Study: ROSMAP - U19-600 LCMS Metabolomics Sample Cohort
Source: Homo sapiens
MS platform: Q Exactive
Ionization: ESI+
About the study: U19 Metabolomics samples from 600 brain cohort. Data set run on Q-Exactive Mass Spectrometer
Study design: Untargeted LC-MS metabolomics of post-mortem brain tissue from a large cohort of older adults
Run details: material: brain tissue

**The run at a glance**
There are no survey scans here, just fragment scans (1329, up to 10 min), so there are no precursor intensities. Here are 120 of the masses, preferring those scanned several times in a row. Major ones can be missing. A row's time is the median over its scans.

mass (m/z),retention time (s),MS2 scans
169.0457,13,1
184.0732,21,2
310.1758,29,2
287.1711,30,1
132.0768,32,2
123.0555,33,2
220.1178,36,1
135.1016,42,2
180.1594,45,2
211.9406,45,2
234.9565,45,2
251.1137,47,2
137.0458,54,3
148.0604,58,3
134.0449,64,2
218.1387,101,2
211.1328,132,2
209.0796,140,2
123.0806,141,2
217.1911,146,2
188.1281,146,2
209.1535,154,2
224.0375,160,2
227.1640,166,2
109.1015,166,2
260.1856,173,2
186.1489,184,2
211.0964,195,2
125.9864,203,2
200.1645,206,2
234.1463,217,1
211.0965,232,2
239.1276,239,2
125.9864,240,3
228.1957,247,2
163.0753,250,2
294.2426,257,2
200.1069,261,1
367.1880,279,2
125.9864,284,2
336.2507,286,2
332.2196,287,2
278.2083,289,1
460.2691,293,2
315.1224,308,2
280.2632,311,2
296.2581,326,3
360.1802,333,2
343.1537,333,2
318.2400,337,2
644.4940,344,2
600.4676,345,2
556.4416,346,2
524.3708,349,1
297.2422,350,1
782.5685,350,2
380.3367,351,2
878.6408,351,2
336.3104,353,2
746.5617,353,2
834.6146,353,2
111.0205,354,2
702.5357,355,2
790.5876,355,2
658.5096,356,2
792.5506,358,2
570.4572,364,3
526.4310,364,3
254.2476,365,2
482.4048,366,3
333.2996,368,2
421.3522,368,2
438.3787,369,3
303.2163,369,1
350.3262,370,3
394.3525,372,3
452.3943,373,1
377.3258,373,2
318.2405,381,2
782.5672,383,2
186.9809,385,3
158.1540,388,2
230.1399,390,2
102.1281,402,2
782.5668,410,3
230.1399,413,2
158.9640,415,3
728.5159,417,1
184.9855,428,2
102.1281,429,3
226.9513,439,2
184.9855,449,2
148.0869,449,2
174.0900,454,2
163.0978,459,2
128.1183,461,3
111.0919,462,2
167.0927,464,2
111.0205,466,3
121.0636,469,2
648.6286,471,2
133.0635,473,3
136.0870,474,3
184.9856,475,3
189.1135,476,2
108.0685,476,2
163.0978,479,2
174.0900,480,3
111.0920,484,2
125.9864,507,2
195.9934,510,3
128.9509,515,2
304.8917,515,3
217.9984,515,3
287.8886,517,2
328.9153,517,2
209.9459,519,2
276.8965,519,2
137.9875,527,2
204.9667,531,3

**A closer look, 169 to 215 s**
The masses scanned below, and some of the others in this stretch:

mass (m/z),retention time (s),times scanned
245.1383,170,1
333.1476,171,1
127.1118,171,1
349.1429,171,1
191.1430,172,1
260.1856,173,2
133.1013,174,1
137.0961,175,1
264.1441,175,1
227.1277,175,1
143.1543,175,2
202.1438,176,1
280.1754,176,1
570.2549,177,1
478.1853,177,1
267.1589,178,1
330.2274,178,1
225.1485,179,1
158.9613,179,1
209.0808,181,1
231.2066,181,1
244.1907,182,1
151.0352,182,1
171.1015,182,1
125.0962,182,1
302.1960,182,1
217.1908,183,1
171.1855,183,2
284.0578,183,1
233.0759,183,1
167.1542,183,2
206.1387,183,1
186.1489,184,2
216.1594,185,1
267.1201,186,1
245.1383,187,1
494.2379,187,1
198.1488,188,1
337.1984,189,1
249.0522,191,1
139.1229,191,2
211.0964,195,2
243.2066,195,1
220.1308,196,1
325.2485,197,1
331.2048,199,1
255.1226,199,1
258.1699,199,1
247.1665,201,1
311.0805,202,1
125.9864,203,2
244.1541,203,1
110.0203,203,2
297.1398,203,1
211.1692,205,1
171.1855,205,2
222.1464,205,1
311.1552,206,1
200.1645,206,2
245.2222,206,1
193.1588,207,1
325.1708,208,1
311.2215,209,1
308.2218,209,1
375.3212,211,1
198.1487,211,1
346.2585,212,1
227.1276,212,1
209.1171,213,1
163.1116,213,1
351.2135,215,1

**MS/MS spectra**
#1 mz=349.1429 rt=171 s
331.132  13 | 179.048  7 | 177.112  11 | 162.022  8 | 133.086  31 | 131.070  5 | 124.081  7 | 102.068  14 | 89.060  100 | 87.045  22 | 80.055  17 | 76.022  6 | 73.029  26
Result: Ion C14H25N2O6S+, likely [M+H]+ of C14H24N2O6S; structure open. This scan alone may not settle the call.
Fragment ions:
- 331.132 = C14H23N2O5S+ loss of H2O
- 179.048 = C5H11N2O3S+ loss of C9H14O3
- 177.112 = C8H17O4+ loss of C6H8N2O2S
- 162.022 = C5H8NO3S+ loss of C9H17NO3
- 133.086 = C6H13O3+
- 131.070 = C6H11O3+
- 89.060 = C4H9O2+
- 87.045 = C4H7O2+
- 76.022 = C2H6NS+
- 73.029 = C3H5O2+

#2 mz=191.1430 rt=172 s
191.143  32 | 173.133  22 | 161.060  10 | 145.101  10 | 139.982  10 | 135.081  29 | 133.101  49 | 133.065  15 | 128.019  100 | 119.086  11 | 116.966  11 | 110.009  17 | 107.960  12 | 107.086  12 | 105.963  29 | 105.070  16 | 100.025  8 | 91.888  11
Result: The ion is C13H19O+.

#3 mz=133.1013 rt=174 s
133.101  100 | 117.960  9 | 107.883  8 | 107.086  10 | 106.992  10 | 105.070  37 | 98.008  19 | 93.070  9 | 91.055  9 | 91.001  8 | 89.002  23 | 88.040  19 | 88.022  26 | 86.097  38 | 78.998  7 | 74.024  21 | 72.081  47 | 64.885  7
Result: Losses from the precursor: C2H4 to 105.070, C3H6 to 91.055. Fragments with one fitting formula: 107.086 C8H11+, 105.070 C8H9+, 93.070 C7H9+, 91.055 C7H7+. Commonly read as 91.055 (benzyl or tropylium), though other structures fit. No confident formula. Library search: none.

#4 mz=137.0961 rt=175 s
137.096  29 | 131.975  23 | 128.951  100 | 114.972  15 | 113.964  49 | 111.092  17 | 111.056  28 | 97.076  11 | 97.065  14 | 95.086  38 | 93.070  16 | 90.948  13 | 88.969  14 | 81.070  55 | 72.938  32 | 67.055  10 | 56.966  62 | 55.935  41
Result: Ion C9H13O+, likely [M+H]+ of C9H12O; structure open. Some main peaks are unassigned, so the spectrum may be mixed.

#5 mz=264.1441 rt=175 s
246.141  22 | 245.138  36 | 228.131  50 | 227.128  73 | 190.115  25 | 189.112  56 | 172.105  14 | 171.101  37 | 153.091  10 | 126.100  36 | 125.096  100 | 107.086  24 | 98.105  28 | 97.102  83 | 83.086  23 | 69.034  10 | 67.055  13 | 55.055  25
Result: Ion C11H22NO6+, likely [M+NH4]+ of C11H18O6; structure open.
Fragment ions:
- 189.112 = C9H17O4+ loss of C2H5NO2
- 171.101 = C9H15O3+ loss of C2H7NO3
- 153.091 = C9H13O2+
- 125.096 = C8H13O+ loss of C3H9NO5
- 107.086 = C8H11+
- 97.102 = C7H13+ loss of C4H9NO6
- 83.086 = C6H11+ loss of C5H11NO6
- 69.034 = C4H5O+ loss of C7H17NO5
- 67.055 = C5H7+ loss of C6H15NO6
- 55.055 = C4H7+

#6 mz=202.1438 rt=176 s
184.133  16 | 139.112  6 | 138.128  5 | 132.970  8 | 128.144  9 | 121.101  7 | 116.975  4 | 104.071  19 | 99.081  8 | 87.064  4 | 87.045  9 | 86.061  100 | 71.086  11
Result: Tentatively GABA-C6:0, CCCCCC(=O)NCCCC(=O)O or a related isomer (C10H19NO3, [M+H]+). The candidate was generated in silico.
Fragment ions:
- 184.133 = C10H18NO2+ loss of H2O
- 139.112 = C9H15O+ loss of CH5NO2
- 138.128 = C9H16N+ loss of CH2O2 + H2O
- 128.144 = C8H18N+ loss of C2H2O3
- 121.101 = C9H13+
- 104.071 = C4H10NO2+ loss of C6H10O
- 99.081 = C6H11O+ loss of C4H9NO2
- 87.045 = C4H7O2+ loss of C6H13NO
- 86.061 = C4H8NO+ loss of C6H12O2
- 71.086 = C5H11+ loss of C5H9NO3

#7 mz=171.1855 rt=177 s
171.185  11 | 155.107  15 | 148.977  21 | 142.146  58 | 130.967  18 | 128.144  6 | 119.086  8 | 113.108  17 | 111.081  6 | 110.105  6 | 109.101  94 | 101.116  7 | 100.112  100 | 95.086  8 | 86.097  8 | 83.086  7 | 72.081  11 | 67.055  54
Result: Ion C10H23N2+, likely [M+H]+ of C10H22N2; structure open.
Fragment ions:
- 171.185 = C10H23N2+ (precursor)
- 128.144 = C8H18N+ loss of C2H5N
- 113.108 = C6H13N2+ loss of C4H10
- 100.112 = C6H14N+ loss of C4H9N
- 86.097 = C5H12N+ loss of C5H11N
- 83.086 = C6H11+ loss of C4H12N2
- 72.081 = C4H10N+ loss of C6H13N
- 67.055 = C5H7+

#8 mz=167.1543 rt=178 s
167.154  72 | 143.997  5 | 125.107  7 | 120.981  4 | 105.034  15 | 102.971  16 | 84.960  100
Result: Tentative composition C10H19N2+. The call may need more than this one scan. Some main peaks are unassigned, so the spectrum may be mixed.

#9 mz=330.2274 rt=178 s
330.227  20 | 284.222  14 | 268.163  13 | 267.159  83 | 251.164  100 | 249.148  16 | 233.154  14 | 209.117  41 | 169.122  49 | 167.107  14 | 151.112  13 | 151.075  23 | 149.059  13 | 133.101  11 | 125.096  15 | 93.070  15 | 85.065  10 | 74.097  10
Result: Ion C17H32NO5+, likely [M+NH4]+ of C17H28O5; structure open.
Fragment ions:
- 330.227 = C17H32NO5+ (precursor)
- 284.222 = C16H30NO3+ loss of CH2O2
- 267.159 = C15H23O4+
- 251.164 = C15H23O3+
- 249.148 = C15H21O3+
- 233.154 = C15H21O2+
- 169.122 = C10H17O2+ loss of C7H15NO3
- 167.107 = C10H15O2+ loss of C7H17NO3
- 151.112 = C10H15O+ loss of C7H17NO4
- 151.075 = C9H11O2+
- 149.059 = C9H9O2+
- 133.101 = C10H13+
- 125.096 = C8H13O+
- 93.070 = C7H9+
- 85.065 = C5H9O+
Candidates for C17H28O5 [M+NH4]+, with the chance of each:
- Arteether, CCOC1OC2OC3(C)CCC4C(C)CCC(C1C)C24OO3: 0.22
- something else: 0.78

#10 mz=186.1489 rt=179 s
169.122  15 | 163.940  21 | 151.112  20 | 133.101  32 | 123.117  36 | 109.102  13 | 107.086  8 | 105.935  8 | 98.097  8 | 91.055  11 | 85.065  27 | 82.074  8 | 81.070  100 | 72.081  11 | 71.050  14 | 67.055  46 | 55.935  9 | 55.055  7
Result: Ion C10H20NO2+, likely [M+NH4]+ of C10H16O2; structure open.
Fragment ions:
- 169.122 = C10H17O2+ loss of NH3
- 151.112 = C10H15O+ loss of H2O + NH3
- 133.101 = C10H13+ loss of 2 H2O + NH3
- 123.117 = C9H15+ loss of CH5NO2
- 109.102 = C8H13+ loss of C2H7NO2
- 107.086 = C8H11+
- 91.055 = C7H7+
- 85.065 = C5H9O+ loss of C5H11NO
- 81.070 = C6H9+ loss of C4H11NO2
- 71.050 = C4H7O+ loss of C6H13NO
- 67.055 = C5H7+ loss of C5H13NO2
- 55.055 = C4H7+ loss of C6H13NO2

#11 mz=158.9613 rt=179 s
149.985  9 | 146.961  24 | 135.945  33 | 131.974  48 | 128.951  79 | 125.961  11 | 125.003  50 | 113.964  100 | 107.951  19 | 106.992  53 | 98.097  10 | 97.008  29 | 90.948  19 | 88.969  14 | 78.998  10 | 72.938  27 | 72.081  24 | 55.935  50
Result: Likely salt cluster ion.

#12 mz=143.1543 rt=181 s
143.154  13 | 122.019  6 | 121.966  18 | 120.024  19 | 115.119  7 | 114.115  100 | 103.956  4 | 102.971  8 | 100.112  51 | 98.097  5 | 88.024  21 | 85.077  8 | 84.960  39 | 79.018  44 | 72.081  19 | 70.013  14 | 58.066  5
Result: Ion C8H19N2+, likely [M+H]+ of C8H18N2; structure open.
Fragment ions:
- 143.154 = C8H19N2+ (precursor)
- 100.112 = C6H14N+ loss of C2H5N
- 98.097 = C6H12N+ loss of C2H7N
- 85.077 = C4H9N2+ loss of C4H10
- 72.081 = C4H10N+ loss of C4H9N
- 58.066 = C3H8N+ loss of C5H11N

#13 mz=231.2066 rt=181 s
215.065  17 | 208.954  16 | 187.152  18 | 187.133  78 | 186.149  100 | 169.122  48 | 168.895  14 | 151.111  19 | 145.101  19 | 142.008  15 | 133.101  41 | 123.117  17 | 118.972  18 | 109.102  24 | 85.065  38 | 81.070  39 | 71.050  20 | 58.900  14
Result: Losses from the precursor: C2H7N to 186.149. Fragments with one fitting formula: 85.065 C5H9O+. No confident formula. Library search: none.

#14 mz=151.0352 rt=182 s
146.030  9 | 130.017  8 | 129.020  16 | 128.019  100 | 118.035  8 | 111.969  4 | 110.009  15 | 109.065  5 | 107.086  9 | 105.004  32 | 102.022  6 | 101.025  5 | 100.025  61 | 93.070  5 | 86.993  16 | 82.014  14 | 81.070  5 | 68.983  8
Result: Reads as magnesium adduct ion (MgC5H7N2O2+).

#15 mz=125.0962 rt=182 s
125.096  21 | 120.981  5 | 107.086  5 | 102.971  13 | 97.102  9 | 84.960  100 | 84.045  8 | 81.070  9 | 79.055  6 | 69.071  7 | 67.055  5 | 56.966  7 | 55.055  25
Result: Ion C8H13O+, likely [M+H]+ of C8H12O; structure open. Some main peaks are unassigned, so the spectrum may be mixed.

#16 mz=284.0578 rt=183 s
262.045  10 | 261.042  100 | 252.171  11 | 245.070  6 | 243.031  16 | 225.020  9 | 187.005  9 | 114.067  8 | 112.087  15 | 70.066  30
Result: No confident formula. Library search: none.

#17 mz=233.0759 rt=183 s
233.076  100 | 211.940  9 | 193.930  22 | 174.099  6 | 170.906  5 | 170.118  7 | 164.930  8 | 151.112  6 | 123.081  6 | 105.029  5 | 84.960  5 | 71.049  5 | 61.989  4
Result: Fragments with one fitting formula: 71.049 C4H7O+. No confident formula. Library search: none.

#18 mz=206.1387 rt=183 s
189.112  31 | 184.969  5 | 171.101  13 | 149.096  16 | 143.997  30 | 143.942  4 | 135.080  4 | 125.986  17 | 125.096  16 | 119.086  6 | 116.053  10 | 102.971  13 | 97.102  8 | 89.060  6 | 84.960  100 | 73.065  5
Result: The ion is C9H20NO4+. Some main peaks are unassigned, so the spectrum may be mixed.

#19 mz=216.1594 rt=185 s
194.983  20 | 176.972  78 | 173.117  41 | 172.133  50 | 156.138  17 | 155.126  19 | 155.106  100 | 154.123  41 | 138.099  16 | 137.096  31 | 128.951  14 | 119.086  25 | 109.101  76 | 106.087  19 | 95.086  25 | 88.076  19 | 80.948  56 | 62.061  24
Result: Tentative composition C11H22NO3+.
Fragment ions:
- 173.117 = C9H17O3+ loss of C2H5N
- 172.133 = C9H18NO2+ loss of C2H4O
- 156.138 = C9H18NO+ loss of C2H4O2
- 155.106 = C9H15O2+ loss of C2H7NO
- 154.123 = C9H16NO+ loss of C2H6O2
- 137.096 = C9H13O+
- 119.086 = C9H11+
- 109.101 = C8H13+ loss of C3H9NO3
- 106.087 = C4H12NO2+ loss of C7H10O
- 95.086 = C7H11+ loss of C4H11NO3
- 88.076 = C4H10NO+ loss of C7H12O2
- 62.061 = C2H8NO+ loss of C9H14O2

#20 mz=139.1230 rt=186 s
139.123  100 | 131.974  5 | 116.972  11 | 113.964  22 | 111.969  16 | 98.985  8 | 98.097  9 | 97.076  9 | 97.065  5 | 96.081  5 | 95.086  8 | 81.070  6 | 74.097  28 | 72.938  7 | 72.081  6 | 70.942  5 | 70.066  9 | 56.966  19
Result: Tentative composition C8H15N2+. The call may need more than this one scan.

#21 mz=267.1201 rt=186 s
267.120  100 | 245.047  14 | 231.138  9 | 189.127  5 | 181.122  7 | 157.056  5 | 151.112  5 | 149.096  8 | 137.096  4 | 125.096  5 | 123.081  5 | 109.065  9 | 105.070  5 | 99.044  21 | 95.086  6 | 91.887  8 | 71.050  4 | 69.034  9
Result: Ion C12H20NaO5+, likely [M+Na]+ of C12H20O5; structure open. This scan alone may not settle the call.
Fragment ions:
- 267.120 = C12H20NaO5+ (precursor)
- 181.122 = C11H17O2+ loss of CH3NaO3
- 151.112 = C10H15O+ loss of C2H5NaO4
- 149.096 = C10H13O+
- 137.096 = C9H13O+ loss of C3H7NaO4
- 125.096 = C8H13O+ loss of C4H7NaO4
- 123.081 = C8H11O+ loss of C4H9NaO4
- 109.065 = C7H9O+ loss of C5H11NaO4
- 105.070 = C8H9+
- 99.044 = C5H7O2+ loss of C7H13NaO3
- 95.086 = C7H11+ loss of C5H9NaO5
- 71.050 = C4H7O+ loss of C8H13NaO4
- 69.034 = C4H5O+ loss of C8H15NaO4

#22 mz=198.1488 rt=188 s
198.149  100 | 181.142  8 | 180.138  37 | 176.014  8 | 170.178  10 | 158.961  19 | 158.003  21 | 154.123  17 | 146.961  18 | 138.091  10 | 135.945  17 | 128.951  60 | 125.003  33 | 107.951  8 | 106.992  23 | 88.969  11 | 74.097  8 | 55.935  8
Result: Tentative composition C11H20NO2+. This scan alone may not settle the call. Some main peaks are unassigned, so the spectrum may be mixed.

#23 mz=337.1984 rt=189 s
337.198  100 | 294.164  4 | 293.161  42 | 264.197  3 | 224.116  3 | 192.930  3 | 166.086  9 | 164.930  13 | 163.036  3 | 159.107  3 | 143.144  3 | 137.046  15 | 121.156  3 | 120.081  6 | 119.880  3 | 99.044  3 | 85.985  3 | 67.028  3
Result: Fragments with one fitting formula: 137.046 C5H5N4O+, 120.081 C8H10N+, 99.044 C5H7O2+. No confident formula. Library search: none.

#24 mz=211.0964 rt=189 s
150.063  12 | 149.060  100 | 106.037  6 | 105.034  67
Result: Likely 2-(2-Hydroxyethoxy)ethyl benzoate, O=C(OCCOCCO)c1ccccc1 (C11H14O4, [M+H]+).
Fragment ions:
- 149.060 = C9H9O2+ loss of C2H6O2
- 105.034 = C7H5O+ benzoyl
Candidates for C11H14O4 [M+H]+, with the chance of each:
- 2-(2-Hydroxyethoxy)ethyl benzoate, O=C(OCCOCCO)c1ccccc1: 0.76
- something else: 0.24

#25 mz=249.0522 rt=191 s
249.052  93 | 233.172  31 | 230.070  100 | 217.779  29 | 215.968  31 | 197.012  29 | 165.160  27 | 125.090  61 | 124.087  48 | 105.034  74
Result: Comes out with scan 24, and the two masses fit one molecule, C11H14O4, as [M+H]+ there and [M+K]+ here. So this ion is probably C11H14KO4+.

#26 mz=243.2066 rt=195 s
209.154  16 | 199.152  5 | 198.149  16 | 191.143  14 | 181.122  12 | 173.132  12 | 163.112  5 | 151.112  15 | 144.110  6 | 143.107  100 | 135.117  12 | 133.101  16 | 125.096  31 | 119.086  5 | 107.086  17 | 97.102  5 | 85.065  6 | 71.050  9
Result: Losses from the precursor: C2H7N to 198.149. Tentative formulas, best first: C13H27N2O2+ 0.72. If right, neutral C13H26N2O2, [M+H]+. Assuming C13H27N2O2+: fragment formulas: 198.149 C11H20NO2+, 151.112 C10H15O+, 143.107 C8H15O2+, 135.117 C10H15+, 133.101 C10H13+, 125.096 C8H13O+, 119.086 C9H11+, 107.086 C8H11+, 97.102 C7H13+, 85.065 C5H9O+, 71.050 C4H7O+. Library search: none.

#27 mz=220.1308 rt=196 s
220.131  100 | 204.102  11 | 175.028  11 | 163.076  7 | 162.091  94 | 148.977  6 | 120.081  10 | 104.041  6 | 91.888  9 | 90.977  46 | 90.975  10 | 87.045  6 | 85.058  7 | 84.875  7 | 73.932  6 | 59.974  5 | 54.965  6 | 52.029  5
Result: Likely inorganic or metal-containing ion. This scan alone may not settle the call.

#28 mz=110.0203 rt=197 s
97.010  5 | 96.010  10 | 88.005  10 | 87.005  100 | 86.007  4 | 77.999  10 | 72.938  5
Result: Likely inorganic or metal-containing ion. This scan alone may not settle the call.

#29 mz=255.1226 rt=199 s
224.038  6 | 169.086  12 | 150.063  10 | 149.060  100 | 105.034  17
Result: Likely 2-[2-(2-hydroxyethoxy)ethoxy]ethyl benzoate, O=C(OCCOCCOCCO)c1ccccc1 (C13H18O5, [M+H]+).
Fragment ions:
- 169.086 = C9H13O3+ loss of C4H6O2
- 149.060 = C9H9O2+ loss of C4H10O3
- 105.034 = C7H5O+ benzoyl
Candidates for C13H18O5 [M+H]+, with the chance of each:
- 2-[2-(2-hydroxyethoxy)ethoxy]ethyl benzoate, O=C(OCCOCCOCCO)c1ccccc1: 0.78
- something else: 0.22

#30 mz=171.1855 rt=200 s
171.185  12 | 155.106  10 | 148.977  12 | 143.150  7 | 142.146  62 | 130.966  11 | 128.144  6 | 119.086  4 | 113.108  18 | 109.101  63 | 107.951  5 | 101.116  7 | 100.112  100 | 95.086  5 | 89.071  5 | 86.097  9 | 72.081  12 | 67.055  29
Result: Ion C10H23N2+, likely [M+H]+ of C10H22N2; structure open.
Fragment ions:
- 171.185 = C10H23N2+ (precursor)
- 128.144 = C8H18N+ loss of C2H5N
- 113.108 = C6H13N2+ loss of C4H10
- 100.112 = C6H14N+ loss of C4H9N
- 86.097 = C5H12N+ loss of C5H11N
- 72.081 = C4H10N+ loss of C6H13N
- 67.055 = C5H7+

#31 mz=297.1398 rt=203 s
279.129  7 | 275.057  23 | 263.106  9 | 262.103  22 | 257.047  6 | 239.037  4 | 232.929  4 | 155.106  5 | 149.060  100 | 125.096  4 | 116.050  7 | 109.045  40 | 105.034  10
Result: Tentative composition C18H18FN2O+. Some main peaks are unassigned, so the spectrum may be mixed.

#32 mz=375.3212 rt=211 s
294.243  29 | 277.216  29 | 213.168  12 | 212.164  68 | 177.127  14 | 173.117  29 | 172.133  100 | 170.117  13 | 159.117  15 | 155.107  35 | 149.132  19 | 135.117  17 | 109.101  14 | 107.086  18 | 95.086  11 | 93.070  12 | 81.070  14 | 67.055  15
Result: Fragments with one fitting formula: 173.117 C9H17O3+, 172.133 C9H18NO2+, 170.117 C9H16NO2+, 159.117 C12H15+, 155.107 C9H15O2+, 149.132 C11H17+, 135.117 C10H15+, 109.101 C8H13+, 107.086 C8H11+, 95.086 C7H11+, 93.070 C7H9+, 81.070 C6H9+. Tentative formulas, best first: C20H43N2O4+ 0.38. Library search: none.

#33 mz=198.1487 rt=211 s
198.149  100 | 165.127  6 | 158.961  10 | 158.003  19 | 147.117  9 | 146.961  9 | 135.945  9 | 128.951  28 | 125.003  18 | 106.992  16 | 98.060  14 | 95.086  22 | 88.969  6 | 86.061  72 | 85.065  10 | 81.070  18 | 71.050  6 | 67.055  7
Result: The ion is C11H20NO2+. This scan alone may not settle the call.
Fragment ions:
- 198.149 = C11H20NO2+ (precursor)
- 98.060 = C5H8NO+ loss of C6H12O
- 95.086 = C7H11+ loss of C4H9NO2
- 86.061 = C4H8NO+ loss of C7H12O
- 85.065 = C5H9O+ loss of C6H11NO
- 81.070 = C6H9+ loss of C5H11NO2
- 71.050 = C4H7O+ loss of C7H13NO
- 67.055 = C5H7+ loss of C6H13NO2

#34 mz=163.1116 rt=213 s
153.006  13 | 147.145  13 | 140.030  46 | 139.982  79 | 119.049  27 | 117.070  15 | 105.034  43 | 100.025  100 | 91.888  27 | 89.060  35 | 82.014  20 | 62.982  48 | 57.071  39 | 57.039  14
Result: The ion is C11H15O+. This scan alone may not settle the call. Some main peaks are unassigned, so the spectrum may be mixed.

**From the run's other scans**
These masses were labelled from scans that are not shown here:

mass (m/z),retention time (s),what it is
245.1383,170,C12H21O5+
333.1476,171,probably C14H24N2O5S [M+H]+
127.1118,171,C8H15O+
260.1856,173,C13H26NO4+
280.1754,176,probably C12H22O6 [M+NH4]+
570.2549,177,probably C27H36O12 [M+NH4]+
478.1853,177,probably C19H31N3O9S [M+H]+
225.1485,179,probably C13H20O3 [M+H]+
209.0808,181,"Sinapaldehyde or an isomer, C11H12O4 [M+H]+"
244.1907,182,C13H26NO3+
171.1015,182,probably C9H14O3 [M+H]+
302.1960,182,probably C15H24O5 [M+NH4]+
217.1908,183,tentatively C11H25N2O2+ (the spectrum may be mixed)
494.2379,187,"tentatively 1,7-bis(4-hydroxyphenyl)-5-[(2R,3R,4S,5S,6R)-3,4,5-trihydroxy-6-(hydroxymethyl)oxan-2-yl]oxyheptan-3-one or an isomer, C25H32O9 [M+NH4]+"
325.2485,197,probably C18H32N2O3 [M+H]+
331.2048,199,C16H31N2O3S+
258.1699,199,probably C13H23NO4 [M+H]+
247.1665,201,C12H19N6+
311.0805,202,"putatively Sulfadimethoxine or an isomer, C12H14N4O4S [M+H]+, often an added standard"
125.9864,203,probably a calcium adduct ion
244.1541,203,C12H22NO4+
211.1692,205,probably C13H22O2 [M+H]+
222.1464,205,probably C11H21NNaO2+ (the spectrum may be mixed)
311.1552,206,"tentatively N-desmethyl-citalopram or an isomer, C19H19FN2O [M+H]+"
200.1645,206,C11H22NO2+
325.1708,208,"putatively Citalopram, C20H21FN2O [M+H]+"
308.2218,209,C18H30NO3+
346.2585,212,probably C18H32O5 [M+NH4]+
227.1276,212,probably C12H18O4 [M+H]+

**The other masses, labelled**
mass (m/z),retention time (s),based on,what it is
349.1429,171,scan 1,probably C14H24N2O6S [M+H]+
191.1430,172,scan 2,probably C13H19O+
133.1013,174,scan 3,unknown
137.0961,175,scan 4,probably C9H12O [M+H]+ (the spectrum may be mixed)
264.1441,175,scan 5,probably C11H18O6 [M+NH4]+
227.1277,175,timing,probably [M+H-2H2O]+ of the molecule that gives 280.1754 (C12H22O6)
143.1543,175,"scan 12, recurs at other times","probably C8H18N2 [M+H]+ (perhaps background, or a peak's tail)"
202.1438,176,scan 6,"tentatively GABA-C6:0 or an isomer, C10H19NO3 [M+H]+"
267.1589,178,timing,probably [M+H-H2O]+ of the molecule that gives 302.1960 (C15H24O5)
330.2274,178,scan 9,probably C17H28O5 [M+NH4]+
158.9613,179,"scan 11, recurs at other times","probably a salt cluster ion (perhaps background, or a peak's tail)"
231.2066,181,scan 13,unknown
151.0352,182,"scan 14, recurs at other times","probably a magnesium adduct ion (perhaps background, or a peak's tail)"
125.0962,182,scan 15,probably C8H12O [M+H]+ (the spectrum may be mixed)
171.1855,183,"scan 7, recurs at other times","probably C10H22N2 [M+H]+ (perhaps background, or a peak's tail)"
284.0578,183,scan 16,unknown
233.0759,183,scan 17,unknown
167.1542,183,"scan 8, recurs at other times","tentatively C10H19N2+ (the spectrum may be mixed) (perhaps background, or a peak's tail)"
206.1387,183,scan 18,probably C9H20NO4+ (the spectrum may be mixed)
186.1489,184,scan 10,probably C10H16O2 [M+NH4]+
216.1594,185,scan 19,tentatively C11H22NO3+
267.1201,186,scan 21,probably C12H20O5 [M+Na]+
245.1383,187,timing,probably [M+H]+ of the molecule that gives 267.1201 (C12H20O5)
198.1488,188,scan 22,tentatively C11H20NO2+ (the spectrum may be mixed)
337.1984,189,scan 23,unknown
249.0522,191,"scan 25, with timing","probably [M+K]+ of the molecule that gives 211.0964 (likely 2-(2-Hydroxyethoxy)ethyl benzoate), usually a lab contaminant"
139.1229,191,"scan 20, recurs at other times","tentatively C8H15N2+ (perhaps background, or a peak's tail)"
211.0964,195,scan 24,"likely 2-(2-Hydroxyethoxy)ethyl benzoate, C11H14O4 [M+H]+, usually a lab contaminant"
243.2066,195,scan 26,unknown
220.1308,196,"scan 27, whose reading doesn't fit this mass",unknown
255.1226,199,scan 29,"likely 2-[2-(2-hydroxyethoxy)ethoxy]ethyl benzoate, C13H18O5 [M+H]+, usually a lab contaminant"
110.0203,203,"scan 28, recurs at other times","probably an inorganic or metal-containing ion (perhaps background, or a peak's tail)"
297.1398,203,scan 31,tentatively C18H18FN2O+ (the spectrum may be mixed)
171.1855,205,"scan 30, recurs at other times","probably C10H22N2 [M+H]+ (perhaps background, or a peak's tail)"
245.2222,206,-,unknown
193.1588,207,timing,probably [M+H-H2O]+ of the molecule that gives 211.1692 (C13H22O2)
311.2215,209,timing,probably [M+H-H2O]+ of the molecule that gives 346.2585 (C18H32O5)
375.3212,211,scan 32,unknown
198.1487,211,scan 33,probably C11H20NO2+
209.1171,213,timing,probably [M+H-H2O]+ of the molecule that gives 227.1276 (C12H18O4)
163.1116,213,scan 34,probably C11H15O+ (the spectrum may be mixed)
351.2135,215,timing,probably [M+Na]+ of the molecule that gives 346.2585 (C18H32O5)

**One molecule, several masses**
- At 176 s, 2 masses probably come from one molecule, C12H22O6: 280.1754 [M+NH4]+ and 227.1277 [M+H-2H2O]+.
- At 182 s, 2 masses probably come from one molecule, C15H24O5: 302.1960 [M+NH4]+ and 267.1589 [M+H-H2O]+.
- At 186 s, 2 masses probably come from one molecule, C12H20O5: 267.1201 [M+Na]+ and 245.1383 [M+H]+.
- At 195 s, 2 masses probably come from one molecule, likely 2-(2-Hydroxyethoxy)ethyl benzoate (C11H14O4), usually a lab contaminant: 211.0964 [M+H]+ and 249.0522 [M+K]+.
- At 205 s, 2 masses probably come from one molecule, C13H22O2: 211.1692 [M+H]+ and 193.1588 [M+H-H2O]+.
- At 212 s, 3 masses probably come from one molecule, C18H32O5: 346.2585 [M+NH4]+, 351.2135 [M+Na]+ and 311.2215 [M+H-H2O]+.
- At 212 s, 2 masses probably come from one molecule, C12H18O4: 227.1276 [M+H]+ and 209.1171 [M+H-H2O]+.